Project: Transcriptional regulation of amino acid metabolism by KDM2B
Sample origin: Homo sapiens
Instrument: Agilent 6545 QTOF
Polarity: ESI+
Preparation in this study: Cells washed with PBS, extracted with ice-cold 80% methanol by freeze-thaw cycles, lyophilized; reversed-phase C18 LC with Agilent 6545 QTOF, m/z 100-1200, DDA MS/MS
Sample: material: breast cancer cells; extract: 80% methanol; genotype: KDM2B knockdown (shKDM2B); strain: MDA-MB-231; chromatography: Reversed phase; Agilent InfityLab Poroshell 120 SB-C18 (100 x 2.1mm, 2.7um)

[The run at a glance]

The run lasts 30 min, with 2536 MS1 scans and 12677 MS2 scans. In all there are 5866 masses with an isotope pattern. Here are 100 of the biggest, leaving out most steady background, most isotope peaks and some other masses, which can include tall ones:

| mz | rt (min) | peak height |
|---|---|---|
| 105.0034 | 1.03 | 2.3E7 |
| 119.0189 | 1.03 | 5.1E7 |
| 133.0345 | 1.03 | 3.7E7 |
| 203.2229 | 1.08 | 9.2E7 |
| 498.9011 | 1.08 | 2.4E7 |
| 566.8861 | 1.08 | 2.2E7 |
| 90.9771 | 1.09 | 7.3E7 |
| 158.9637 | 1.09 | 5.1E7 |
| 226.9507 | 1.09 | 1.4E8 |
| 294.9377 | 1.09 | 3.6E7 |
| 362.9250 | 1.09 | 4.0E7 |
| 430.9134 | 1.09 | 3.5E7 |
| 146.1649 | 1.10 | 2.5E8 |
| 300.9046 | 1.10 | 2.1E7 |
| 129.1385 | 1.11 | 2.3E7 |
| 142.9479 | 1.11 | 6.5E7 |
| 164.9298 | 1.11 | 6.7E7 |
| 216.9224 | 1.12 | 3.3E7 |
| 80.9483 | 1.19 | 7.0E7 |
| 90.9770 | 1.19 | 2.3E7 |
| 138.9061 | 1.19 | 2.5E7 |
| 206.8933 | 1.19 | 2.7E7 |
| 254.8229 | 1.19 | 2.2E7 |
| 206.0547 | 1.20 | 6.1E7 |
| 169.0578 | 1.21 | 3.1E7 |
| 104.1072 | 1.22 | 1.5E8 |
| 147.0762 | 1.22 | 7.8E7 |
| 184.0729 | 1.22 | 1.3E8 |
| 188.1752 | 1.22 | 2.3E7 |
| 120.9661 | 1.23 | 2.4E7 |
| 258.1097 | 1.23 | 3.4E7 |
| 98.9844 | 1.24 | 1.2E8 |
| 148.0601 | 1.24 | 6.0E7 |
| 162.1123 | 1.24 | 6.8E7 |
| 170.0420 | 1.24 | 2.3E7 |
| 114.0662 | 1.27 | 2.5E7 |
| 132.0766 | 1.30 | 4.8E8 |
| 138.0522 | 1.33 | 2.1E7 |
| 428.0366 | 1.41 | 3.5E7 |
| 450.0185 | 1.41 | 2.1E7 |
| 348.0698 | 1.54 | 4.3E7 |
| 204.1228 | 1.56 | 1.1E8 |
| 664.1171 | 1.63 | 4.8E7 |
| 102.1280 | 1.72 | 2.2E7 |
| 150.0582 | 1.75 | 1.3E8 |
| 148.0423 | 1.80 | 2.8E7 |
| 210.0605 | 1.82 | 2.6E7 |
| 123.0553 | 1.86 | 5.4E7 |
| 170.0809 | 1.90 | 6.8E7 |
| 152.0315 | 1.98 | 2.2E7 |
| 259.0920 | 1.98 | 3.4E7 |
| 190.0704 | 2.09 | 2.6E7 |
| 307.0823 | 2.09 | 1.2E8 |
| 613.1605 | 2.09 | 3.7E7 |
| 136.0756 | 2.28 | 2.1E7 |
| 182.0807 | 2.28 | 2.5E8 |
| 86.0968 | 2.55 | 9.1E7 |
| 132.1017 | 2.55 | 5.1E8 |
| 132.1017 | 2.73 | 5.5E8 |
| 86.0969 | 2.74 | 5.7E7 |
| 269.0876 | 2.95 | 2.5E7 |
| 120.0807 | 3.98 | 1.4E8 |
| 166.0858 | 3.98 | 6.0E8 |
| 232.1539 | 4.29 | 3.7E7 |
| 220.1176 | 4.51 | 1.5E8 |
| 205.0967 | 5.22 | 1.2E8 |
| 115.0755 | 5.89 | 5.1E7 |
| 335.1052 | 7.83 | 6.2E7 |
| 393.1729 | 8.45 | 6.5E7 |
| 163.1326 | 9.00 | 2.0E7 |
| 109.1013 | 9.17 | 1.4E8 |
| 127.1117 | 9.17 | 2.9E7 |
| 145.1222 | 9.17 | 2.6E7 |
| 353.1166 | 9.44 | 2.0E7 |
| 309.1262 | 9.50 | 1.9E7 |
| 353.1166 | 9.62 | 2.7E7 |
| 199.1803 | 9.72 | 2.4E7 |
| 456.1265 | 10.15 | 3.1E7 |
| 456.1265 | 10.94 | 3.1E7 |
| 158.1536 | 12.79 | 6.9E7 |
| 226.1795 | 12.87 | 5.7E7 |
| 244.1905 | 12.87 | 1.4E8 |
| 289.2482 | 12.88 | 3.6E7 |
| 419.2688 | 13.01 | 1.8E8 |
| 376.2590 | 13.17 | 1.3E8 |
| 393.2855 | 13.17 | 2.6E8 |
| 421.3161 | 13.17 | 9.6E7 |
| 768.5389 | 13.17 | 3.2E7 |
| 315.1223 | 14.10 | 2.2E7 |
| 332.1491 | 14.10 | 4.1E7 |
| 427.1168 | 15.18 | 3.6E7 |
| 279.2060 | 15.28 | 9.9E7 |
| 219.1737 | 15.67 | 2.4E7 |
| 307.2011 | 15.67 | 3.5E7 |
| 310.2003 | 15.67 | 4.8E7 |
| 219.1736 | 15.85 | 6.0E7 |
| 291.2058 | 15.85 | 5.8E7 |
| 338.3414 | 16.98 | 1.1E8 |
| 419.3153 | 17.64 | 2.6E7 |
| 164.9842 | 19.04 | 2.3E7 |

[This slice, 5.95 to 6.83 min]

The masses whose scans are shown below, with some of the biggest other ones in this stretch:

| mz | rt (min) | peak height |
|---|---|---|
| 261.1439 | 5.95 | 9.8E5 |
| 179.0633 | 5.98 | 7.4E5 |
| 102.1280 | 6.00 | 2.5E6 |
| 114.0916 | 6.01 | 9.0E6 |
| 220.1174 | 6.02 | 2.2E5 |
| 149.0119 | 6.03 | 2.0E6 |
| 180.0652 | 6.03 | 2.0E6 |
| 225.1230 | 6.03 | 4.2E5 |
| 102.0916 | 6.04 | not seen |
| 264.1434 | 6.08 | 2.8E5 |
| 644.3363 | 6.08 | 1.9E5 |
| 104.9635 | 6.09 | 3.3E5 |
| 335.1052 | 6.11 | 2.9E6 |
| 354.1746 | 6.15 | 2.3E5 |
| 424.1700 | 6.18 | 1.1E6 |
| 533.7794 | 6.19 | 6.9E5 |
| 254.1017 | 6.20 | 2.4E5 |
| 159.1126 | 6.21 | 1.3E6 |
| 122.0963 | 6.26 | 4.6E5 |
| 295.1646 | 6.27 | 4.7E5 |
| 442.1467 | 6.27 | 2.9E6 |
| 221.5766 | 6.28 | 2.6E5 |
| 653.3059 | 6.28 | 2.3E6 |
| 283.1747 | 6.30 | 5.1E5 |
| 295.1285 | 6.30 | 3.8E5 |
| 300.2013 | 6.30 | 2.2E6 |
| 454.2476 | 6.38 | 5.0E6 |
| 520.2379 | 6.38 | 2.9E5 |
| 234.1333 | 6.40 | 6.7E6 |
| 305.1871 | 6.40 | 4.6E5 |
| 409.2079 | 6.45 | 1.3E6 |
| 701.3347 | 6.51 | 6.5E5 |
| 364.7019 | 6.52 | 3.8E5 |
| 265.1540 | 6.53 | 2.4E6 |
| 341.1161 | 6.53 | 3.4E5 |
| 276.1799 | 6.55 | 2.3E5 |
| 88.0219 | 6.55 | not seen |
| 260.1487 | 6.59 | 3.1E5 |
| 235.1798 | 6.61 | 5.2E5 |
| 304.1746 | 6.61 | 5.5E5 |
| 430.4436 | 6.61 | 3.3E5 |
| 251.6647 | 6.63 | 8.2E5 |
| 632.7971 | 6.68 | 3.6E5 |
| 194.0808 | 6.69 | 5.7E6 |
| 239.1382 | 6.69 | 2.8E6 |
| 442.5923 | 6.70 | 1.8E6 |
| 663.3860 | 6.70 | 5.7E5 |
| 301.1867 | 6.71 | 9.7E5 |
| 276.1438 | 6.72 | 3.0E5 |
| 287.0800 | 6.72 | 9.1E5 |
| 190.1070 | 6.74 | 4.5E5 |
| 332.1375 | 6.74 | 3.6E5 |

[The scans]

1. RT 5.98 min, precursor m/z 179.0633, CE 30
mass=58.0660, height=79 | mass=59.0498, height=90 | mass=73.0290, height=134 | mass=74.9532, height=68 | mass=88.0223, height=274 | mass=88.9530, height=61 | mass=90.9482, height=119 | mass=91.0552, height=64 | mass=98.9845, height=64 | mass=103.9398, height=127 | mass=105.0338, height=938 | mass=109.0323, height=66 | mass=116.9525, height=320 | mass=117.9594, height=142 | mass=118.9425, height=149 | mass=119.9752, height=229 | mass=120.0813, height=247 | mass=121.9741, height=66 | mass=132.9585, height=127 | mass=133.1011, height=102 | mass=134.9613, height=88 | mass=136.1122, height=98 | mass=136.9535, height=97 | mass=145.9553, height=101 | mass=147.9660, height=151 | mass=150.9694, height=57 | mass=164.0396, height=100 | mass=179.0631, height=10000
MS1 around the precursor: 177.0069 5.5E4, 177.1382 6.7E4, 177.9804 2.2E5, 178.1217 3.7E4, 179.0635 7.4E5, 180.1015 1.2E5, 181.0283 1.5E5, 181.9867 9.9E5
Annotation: Composition C9H11N2S+; not identified further. This scan alone may not settle the call.

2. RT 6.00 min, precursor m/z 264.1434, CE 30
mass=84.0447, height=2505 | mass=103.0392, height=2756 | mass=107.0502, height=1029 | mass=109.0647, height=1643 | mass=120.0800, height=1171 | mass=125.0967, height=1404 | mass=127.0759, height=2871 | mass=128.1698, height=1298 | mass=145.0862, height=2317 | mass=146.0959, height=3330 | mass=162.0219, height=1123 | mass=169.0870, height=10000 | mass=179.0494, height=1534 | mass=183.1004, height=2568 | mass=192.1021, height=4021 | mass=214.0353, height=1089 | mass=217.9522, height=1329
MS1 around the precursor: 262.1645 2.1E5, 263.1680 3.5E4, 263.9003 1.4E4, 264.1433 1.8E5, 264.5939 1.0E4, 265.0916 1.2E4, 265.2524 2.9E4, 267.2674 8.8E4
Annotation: Composition C11H22NO6+; not identified further. This scan alone may not settle the call. (p = 0.97).
Fragment ions: 103.0392 C4H7O3+ | 107.0502 C7H7O+ | 109.0647 C7H9O+ | 125.0967 C8H13O+ | 127.0759 C7H11O2+ | 145.0862 C7H13O3+ | 169.0870 C9H13O3+ | 192.1021 C11H14NO2+

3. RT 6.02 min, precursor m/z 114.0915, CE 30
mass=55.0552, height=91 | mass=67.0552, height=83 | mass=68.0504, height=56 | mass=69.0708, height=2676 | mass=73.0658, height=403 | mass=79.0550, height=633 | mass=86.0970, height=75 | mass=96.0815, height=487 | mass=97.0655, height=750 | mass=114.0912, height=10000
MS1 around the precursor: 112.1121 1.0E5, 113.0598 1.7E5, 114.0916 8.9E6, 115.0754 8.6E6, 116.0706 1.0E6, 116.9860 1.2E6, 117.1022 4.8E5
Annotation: [M+H]+ of C6H11NO, probably Caprolactam, OC1=NCCCCC1. (p = 0.70).
Possible structures for C6H11NO [M+H]+ (probability): Caprolactam, OC1=NCCCCC1, p=0.70 | Cyclohexanone oxime, ON=C1CCCCC1, p=0.07 | none of these, p=0.23
Fragment ions: 69.0708 C5H9+ | 73.0658 C4H9O+ | 79.0550 C6H7+ | 96.0815 C6H10N+ | 97.0655 C6H9O+ | 114.0912 C6H12NO+ (precursor)

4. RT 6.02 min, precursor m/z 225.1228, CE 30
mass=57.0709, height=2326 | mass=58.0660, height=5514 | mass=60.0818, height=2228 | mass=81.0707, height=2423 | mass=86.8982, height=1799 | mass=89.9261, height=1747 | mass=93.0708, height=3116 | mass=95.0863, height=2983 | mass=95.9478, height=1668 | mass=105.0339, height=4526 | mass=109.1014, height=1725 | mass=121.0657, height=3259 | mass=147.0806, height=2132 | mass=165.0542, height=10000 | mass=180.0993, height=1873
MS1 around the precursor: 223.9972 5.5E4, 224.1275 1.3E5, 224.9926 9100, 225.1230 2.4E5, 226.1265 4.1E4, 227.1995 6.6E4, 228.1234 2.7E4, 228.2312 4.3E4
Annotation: Composition C11H17N2O3+; not identified further. (p = 0.99).
Fragment ions: 57.0709 C4H9+ | 58.0660 C3H8N+ | 60.0818 C3H10N+ | 81.0707 C6H9+ | 93.0708 C7H9+ | 95.0863 C7H11+ | 105.0339 C7H5O+ | 109.1014 C8H13+ | 121.0657 C8H9O+ | 147.0806 C10H11O+

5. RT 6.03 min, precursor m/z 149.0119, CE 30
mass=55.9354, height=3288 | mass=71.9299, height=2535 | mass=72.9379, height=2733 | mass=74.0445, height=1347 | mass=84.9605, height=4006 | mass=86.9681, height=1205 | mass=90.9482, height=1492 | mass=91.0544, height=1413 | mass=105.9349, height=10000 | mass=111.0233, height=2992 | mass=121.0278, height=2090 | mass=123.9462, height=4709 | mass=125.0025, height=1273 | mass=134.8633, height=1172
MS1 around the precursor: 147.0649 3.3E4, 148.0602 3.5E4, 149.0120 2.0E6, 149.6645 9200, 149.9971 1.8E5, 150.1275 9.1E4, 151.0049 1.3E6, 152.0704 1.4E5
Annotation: Likely inorganic or metal-containing ion. (p = 0.80)

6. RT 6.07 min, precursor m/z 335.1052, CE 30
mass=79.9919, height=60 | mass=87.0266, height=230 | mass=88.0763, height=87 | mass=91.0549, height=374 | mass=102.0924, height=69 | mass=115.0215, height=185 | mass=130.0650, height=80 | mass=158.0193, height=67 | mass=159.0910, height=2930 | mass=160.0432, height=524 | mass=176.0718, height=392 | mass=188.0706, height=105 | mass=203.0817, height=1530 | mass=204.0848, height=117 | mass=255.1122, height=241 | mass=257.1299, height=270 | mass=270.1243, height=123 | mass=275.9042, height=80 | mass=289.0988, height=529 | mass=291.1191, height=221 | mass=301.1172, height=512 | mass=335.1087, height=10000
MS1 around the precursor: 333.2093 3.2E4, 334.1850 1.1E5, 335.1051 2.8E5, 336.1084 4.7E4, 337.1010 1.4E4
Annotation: Composition C16H19N2O4S+; not identified further.

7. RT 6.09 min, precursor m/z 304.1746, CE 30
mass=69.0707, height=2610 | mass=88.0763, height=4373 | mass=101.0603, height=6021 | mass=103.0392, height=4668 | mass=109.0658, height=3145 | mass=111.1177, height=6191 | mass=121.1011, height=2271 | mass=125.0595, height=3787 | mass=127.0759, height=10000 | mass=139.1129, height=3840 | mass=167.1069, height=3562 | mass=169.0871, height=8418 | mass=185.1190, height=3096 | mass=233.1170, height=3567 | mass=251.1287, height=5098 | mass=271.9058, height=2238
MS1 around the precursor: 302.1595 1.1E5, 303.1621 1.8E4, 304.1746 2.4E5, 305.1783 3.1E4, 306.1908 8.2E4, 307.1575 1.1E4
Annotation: Composition C14H26NO6+; not identified further. (p = 0.99).
Fragment ions: 69.0707 C5H9+ | 101.0603 C5H9O2+ | 103.0392 C4H7O3+ | 109.0658 C7H9O+ | 111.1177 C8H15+ | 121.1011 C9H13+ | 125.0595 C7H9O2+ | 127.0759 C7H11O2+ | 139.1129 C9H15O+ | 167.1069 C10H15O2+ | 169.0871 C9H13O3+ | 251.1287 C14H19O4+

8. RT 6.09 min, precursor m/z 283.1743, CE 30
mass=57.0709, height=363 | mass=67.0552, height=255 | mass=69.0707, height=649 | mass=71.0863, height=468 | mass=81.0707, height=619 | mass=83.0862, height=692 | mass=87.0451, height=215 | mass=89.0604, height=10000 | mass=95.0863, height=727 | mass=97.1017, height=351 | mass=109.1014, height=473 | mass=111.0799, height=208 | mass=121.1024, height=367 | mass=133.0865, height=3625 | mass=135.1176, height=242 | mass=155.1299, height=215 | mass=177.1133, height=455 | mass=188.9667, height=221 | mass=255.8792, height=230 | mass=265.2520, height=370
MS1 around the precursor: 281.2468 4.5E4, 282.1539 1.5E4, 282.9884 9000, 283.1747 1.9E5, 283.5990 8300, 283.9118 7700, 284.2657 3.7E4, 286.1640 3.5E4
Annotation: C12H26O7, seen as [M+H]+; assigned to Hexaethylene glycol, OCCOCCOCCOCCOCCOCCO. (p = 0.93). Likely class: Organooxygen compounds.
Possible structures for C12H26O7 [M+H]+ (probability): Hexaethylene glycol, OCCOCCOCCOCCOCCOCCO, p=0.93 | none of these, p=0.07
Fragment ions: 69.0707 C5H9+ | 71.0863 C5H11+ | 81.0707 C6H9+ | 83.0862 C6H11+ | 89.0604 C4H9O2+ (piece *CCOCCO) | 95.0863 C7H11+ | 109.1014 C8H13+ | 133.0865 C6H13O3+ (piece *CCOCCOCCO) | 177.1133 C8H17O4+ (piece *CCOCCOCCOCCO)

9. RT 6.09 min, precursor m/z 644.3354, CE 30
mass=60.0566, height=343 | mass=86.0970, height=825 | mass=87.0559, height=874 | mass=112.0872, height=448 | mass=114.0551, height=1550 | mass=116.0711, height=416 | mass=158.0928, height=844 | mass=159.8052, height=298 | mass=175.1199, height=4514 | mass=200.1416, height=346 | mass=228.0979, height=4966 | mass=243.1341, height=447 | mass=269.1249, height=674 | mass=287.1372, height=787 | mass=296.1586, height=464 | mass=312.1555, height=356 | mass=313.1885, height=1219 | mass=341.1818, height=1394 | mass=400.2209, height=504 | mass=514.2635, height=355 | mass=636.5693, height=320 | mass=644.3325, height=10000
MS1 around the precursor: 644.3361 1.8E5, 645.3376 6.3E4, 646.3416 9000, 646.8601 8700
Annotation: By mass alone: 158.0928 C6H12N3O2+, 116.0711 C5H10NO2+, 114.0551 C5H8NO2+, 112.0872 C5H10N3+, 87.0559 C3H7N2O+, 86.0970 C5H12N+.

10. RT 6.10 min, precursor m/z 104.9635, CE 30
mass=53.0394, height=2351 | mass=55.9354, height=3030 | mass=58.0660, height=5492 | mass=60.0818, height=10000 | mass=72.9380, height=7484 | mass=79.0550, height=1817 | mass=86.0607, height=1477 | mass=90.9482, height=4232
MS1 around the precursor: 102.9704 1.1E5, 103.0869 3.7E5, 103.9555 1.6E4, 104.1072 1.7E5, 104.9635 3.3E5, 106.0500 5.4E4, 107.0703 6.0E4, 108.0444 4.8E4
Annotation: Probably not a sample metabolite as such: iron adduct ion, FeCH5O2+. (p = 0.97)

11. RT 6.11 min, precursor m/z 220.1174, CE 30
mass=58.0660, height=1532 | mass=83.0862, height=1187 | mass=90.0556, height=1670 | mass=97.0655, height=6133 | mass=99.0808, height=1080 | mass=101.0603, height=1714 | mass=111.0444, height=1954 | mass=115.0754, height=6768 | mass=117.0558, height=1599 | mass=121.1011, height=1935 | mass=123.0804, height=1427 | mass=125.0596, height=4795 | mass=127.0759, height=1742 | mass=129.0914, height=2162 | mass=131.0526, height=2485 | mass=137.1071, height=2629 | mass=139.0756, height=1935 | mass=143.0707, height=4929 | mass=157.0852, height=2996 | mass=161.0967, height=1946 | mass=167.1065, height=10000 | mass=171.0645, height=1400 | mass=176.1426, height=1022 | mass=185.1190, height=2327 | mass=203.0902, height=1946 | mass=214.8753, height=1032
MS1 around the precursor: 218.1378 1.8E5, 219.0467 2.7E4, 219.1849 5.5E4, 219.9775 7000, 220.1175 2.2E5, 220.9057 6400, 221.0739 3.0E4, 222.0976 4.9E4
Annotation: C9H18NO5+; most likely C9H14O5 as [M+NH4]+. No structure assigned. (p = 0.95).
Fragment ions: 83.0862 C6H11+ | 97.0655 C6H9O+ | 99.0808 C6H11O+ | 101.0603 C5H9O2+ | 111.0444 C6H7O2+ | 115.0754 C6H11O2+ | 117.0558 C5H9O3+ | 123.0804 C8H11O+ | 125.0596 C7H9O2+ | 127.0759 C7H11O2+ | 129.0914 C7H13O2+ | 139.0756 C8H11O2+ | 143.0707 C7H11O3+

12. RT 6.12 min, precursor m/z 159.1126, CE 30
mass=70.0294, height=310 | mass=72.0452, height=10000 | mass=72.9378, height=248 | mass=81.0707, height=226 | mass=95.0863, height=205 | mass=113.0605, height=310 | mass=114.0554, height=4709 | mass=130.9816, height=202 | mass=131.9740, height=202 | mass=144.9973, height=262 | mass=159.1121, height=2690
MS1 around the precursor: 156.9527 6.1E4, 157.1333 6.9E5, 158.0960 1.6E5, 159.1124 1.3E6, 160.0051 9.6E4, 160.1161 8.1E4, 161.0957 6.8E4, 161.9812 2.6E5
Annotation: Tentatively N,N-dimethylmorpholine-4-carboxamide, CN(C)C(=O)N1CCOCC1 or a related isomer (C7H14N2O2, [M+H]+). (p = 0.51).
Possible structures for C7H14N2O2 [M+H]+ (probability): N,N-dimethylmorpholine-4-carboxamide, CN(C)C(=O)N1CCOCC1, p=0.40 | none of these, p=0.60
Fragment ions: 72.0452 C3H6NO+ | 114.0554 C5H8NO2+ | 159.1121 C7H15N2O2+ (precursor)

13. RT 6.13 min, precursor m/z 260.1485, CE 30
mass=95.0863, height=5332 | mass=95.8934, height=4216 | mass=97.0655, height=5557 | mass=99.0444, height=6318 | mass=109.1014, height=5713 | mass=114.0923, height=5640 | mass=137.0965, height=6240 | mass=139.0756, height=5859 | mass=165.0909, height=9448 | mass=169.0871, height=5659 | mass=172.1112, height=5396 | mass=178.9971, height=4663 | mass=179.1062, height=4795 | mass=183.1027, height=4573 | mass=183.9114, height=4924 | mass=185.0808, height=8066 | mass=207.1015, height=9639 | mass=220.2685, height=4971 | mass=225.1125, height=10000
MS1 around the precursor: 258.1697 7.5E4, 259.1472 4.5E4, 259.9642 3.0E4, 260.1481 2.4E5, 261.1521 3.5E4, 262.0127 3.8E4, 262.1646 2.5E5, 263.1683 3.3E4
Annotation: Ion formula probably C12H22NO5+. (p = 0.83).
Fragment ions: 95.0863 C7H11+ | 97.0655 C6H9O+ | 99.0444 C5H7O2+ | 109.1014 C8H13+ | 114.0923 C6H12NO+ | 137.0965 C9H13O+ | 139.0756 C8H11O2+ | 165.0909 C10H13O2+ | 169.0871 C9H13O3+ | 183.1027 C10H15O3+ | 185.0808 C9H13O4+ | 207.1015 C12H15O3+ | 225.1125 C12H17O4+

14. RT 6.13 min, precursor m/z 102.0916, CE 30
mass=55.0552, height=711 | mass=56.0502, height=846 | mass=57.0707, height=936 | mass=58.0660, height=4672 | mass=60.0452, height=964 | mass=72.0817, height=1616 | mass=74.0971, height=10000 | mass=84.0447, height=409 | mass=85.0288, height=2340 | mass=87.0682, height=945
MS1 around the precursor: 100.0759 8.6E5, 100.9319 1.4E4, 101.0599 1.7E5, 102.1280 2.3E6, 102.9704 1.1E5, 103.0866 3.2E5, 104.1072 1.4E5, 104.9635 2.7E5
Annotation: Composition C5H12NO+; not identified further. (p = 0.93).
Fragment ions: 55.0552 C4H7+ | 56.0502 C3H6N+ | 57.0707 C4H9+ | 58.0660 C3H8N+ | 60.0452 C2H6NO+ | 72.0817 C4H10N+ | 74.0971 C4H12N+

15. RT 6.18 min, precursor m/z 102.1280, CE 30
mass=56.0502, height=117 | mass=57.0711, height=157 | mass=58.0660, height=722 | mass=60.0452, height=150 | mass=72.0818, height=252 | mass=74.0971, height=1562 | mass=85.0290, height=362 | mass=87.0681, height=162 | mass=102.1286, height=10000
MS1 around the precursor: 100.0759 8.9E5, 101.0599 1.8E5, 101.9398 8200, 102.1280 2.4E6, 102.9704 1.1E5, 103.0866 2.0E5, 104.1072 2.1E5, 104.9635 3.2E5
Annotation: C6H16N+; most likely C6H15N as [M+H]+. No structure assigned. (p = 0.96). Likely class: Organonitrogen compounds.
Possible structures for C6H15N [M+H]+ (probability): Triethylamine, CCN(CC)CC, p=0.51 | hexylamine, CCCCCCN, p=0.05 | none of these, p=0.44
Fragment ions: 57.0711 C4H9+ | 58.0660 C3H8N+ | 72.0818 C4H10N+ | 74.0971 C4H12N+ | 102.1286 C6H16N+ (precursor)

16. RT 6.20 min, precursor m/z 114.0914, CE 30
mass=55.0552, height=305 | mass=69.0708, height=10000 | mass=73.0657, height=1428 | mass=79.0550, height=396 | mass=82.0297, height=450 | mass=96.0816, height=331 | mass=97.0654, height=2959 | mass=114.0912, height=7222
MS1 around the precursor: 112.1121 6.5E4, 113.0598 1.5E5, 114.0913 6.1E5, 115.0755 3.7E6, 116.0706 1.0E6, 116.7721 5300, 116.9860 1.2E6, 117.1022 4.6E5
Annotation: Composition C6H12NO+; not identified further. (p = 1.00).
Fragment ions: 69.0708 C5H9+ | 73.0657 C4H9O+ | 97.0654 C6H9O+ | 114.0912 C6H12NO+ (precursor)

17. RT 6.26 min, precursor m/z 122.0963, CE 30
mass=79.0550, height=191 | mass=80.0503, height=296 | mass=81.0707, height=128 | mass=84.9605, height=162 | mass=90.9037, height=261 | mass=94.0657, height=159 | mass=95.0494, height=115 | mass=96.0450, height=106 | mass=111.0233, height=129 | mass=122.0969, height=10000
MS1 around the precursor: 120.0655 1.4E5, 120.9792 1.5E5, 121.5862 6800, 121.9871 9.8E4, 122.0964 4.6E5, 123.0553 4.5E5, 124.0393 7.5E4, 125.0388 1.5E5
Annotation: Composition C8H12N+; not identified further. (p = 0.95).
Fragment ions: 79.0550 C6H7+ | 80.0503 C5H6N+ | 81.0707 C6H9+ | 94.0657 C6H8N+ | 122.0969 C8H12N+ (precursor)

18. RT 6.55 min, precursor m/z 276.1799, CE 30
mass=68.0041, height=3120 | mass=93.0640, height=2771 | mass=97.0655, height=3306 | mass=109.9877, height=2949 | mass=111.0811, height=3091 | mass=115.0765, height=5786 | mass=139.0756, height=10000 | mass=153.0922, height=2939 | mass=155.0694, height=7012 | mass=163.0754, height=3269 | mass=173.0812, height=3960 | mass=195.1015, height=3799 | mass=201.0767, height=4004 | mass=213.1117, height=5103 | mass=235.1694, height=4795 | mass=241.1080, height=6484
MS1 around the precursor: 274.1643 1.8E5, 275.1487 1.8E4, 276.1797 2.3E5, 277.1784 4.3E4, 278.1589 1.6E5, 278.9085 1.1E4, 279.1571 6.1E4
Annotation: Ion formula probably C13H26NO5+.

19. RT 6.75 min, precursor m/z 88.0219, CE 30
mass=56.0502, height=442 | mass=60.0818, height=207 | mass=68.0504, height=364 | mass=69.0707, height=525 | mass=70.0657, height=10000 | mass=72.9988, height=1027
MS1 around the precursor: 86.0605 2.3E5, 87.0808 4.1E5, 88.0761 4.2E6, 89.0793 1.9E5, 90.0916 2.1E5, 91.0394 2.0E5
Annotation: No confident match or formula.

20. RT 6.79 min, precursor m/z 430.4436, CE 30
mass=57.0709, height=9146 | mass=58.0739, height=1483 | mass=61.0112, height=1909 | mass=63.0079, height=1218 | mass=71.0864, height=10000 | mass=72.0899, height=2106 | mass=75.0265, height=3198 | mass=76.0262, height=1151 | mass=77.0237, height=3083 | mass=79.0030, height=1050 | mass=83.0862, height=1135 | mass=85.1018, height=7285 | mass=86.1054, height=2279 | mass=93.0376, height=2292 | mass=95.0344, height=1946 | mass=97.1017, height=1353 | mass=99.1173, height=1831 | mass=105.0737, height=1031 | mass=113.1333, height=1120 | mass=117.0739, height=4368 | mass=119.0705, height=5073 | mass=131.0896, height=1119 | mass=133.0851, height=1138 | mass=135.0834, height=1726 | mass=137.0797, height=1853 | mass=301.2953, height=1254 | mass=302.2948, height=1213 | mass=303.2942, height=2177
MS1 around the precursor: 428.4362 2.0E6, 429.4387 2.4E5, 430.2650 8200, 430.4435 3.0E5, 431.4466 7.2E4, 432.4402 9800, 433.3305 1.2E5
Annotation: By mass alone: 119.0705 C5H11O3+, 113.1333 C8H17+, 99.1173 C7H15+, 97.1017 C7H13+, 85.1018 C6H13+, 83.0862 C6H11+, 77.0237 C2H5O3+, 71.0864 C5H11+.

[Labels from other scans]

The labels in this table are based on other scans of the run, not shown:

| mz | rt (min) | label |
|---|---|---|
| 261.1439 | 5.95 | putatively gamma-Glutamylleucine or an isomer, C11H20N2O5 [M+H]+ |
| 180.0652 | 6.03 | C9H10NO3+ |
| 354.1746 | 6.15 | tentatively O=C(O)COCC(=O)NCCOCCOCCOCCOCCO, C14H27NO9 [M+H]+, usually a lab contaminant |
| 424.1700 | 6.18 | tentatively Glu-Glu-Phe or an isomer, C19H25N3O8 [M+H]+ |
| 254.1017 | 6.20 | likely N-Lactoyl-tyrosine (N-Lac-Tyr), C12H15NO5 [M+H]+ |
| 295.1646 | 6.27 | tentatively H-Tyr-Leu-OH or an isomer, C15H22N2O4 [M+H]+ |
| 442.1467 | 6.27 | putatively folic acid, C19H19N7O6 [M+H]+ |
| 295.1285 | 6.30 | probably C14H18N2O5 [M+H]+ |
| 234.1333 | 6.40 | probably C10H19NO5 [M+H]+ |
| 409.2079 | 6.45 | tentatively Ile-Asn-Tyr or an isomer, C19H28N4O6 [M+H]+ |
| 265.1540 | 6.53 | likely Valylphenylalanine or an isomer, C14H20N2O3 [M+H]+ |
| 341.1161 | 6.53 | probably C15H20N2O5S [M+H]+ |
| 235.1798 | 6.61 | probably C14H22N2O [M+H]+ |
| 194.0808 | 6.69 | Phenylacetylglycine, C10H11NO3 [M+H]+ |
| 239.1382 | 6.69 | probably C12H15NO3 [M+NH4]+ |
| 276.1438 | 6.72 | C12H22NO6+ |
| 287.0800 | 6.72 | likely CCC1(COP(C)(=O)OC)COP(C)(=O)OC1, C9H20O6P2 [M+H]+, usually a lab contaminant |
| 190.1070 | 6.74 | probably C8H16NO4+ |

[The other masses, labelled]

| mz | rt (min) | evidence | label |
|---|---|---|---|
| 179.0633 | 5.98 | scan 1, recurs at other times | probably C9H11N2S+ (perhaps background, or a peak's tail) |
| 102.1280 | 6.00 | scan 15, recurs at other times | probably C6H15N [M+H]+ (perhaps background, or a peak's tail) |
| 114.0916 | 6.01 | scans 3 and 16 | likely Caprolactam, C6H11NO [M+H]+, usually a lab contaminant |
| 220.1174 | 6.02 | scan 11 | probably C9H14O5 [M+NH4]+ |
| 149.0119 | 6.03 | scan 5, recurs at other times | probably an inorganic or metal-containing ion (perhaps background, or a peak's tail) |
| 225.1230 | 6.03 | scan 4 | C11H17N2O3+ |
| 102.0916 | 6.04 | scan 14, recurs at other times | C5H12NO+ (not in the survey scan, so doubtful) (perhaps background, or a peak's tail) |
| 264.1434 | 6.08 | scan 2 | probably C11H22NO6+ |
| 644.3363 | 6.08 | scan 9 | unknown |
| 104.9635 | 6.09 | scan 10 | probably an iron adduct ion |
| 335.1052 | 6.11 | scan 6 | probably C16H19N2O4S+ |
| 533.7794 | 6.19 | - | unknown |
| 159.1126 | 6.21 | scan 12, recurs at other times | tentatively N,N-dimethylmorpholine-4-carboxamide or an isomer, C7H14N2O2 [M+H]+ (perhaps background, or a peak's tail) |
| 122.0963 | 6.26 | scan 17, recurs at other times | C8H12N+ (perhaps background, or a peak's tail) |
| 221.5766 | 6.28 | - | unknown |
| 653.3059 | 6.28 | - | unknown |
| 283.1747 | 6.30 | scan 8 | Hexaethylene glycol, C12H26O7 [M+H]+, usually a lab contaminant |
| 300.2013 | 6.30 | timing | probably [M+NH4]+ of the molecule that gives 283.1747 (Hexaethylene glycol), usually a lab contaminant |
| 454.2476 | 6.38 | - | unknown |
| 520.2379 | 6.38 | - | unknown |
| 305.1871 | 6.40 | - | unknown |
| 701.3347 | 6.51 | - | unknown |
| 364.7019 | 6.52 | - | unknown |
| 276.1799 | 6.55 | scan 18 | tentatively C13H26NO5+ |
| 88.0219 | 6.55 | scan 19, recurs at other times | unknown (perhaps background, or a peak's tail) |
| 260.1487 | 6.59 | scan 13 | tentatively C12H22NO5+ |
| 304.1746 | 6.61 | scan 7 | C14H26NO6+ |
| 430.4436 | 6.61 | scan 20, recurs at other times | unknown (perhaps background, or a peak's tail) |
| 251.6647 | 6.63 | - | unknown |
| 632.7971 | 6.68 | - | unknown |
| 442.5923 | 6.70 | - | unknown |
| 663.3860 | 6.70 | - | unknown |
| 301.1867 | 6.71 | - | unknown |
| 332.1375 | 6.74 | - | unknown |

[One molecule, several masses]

- At 6.30 min, 2 masses probably come from one molecule, Hexaethylene glycol (C12H26O7), usually a lab contaminant: 283.1747 [M+H]+ and 300.2013 [M+NH4]+.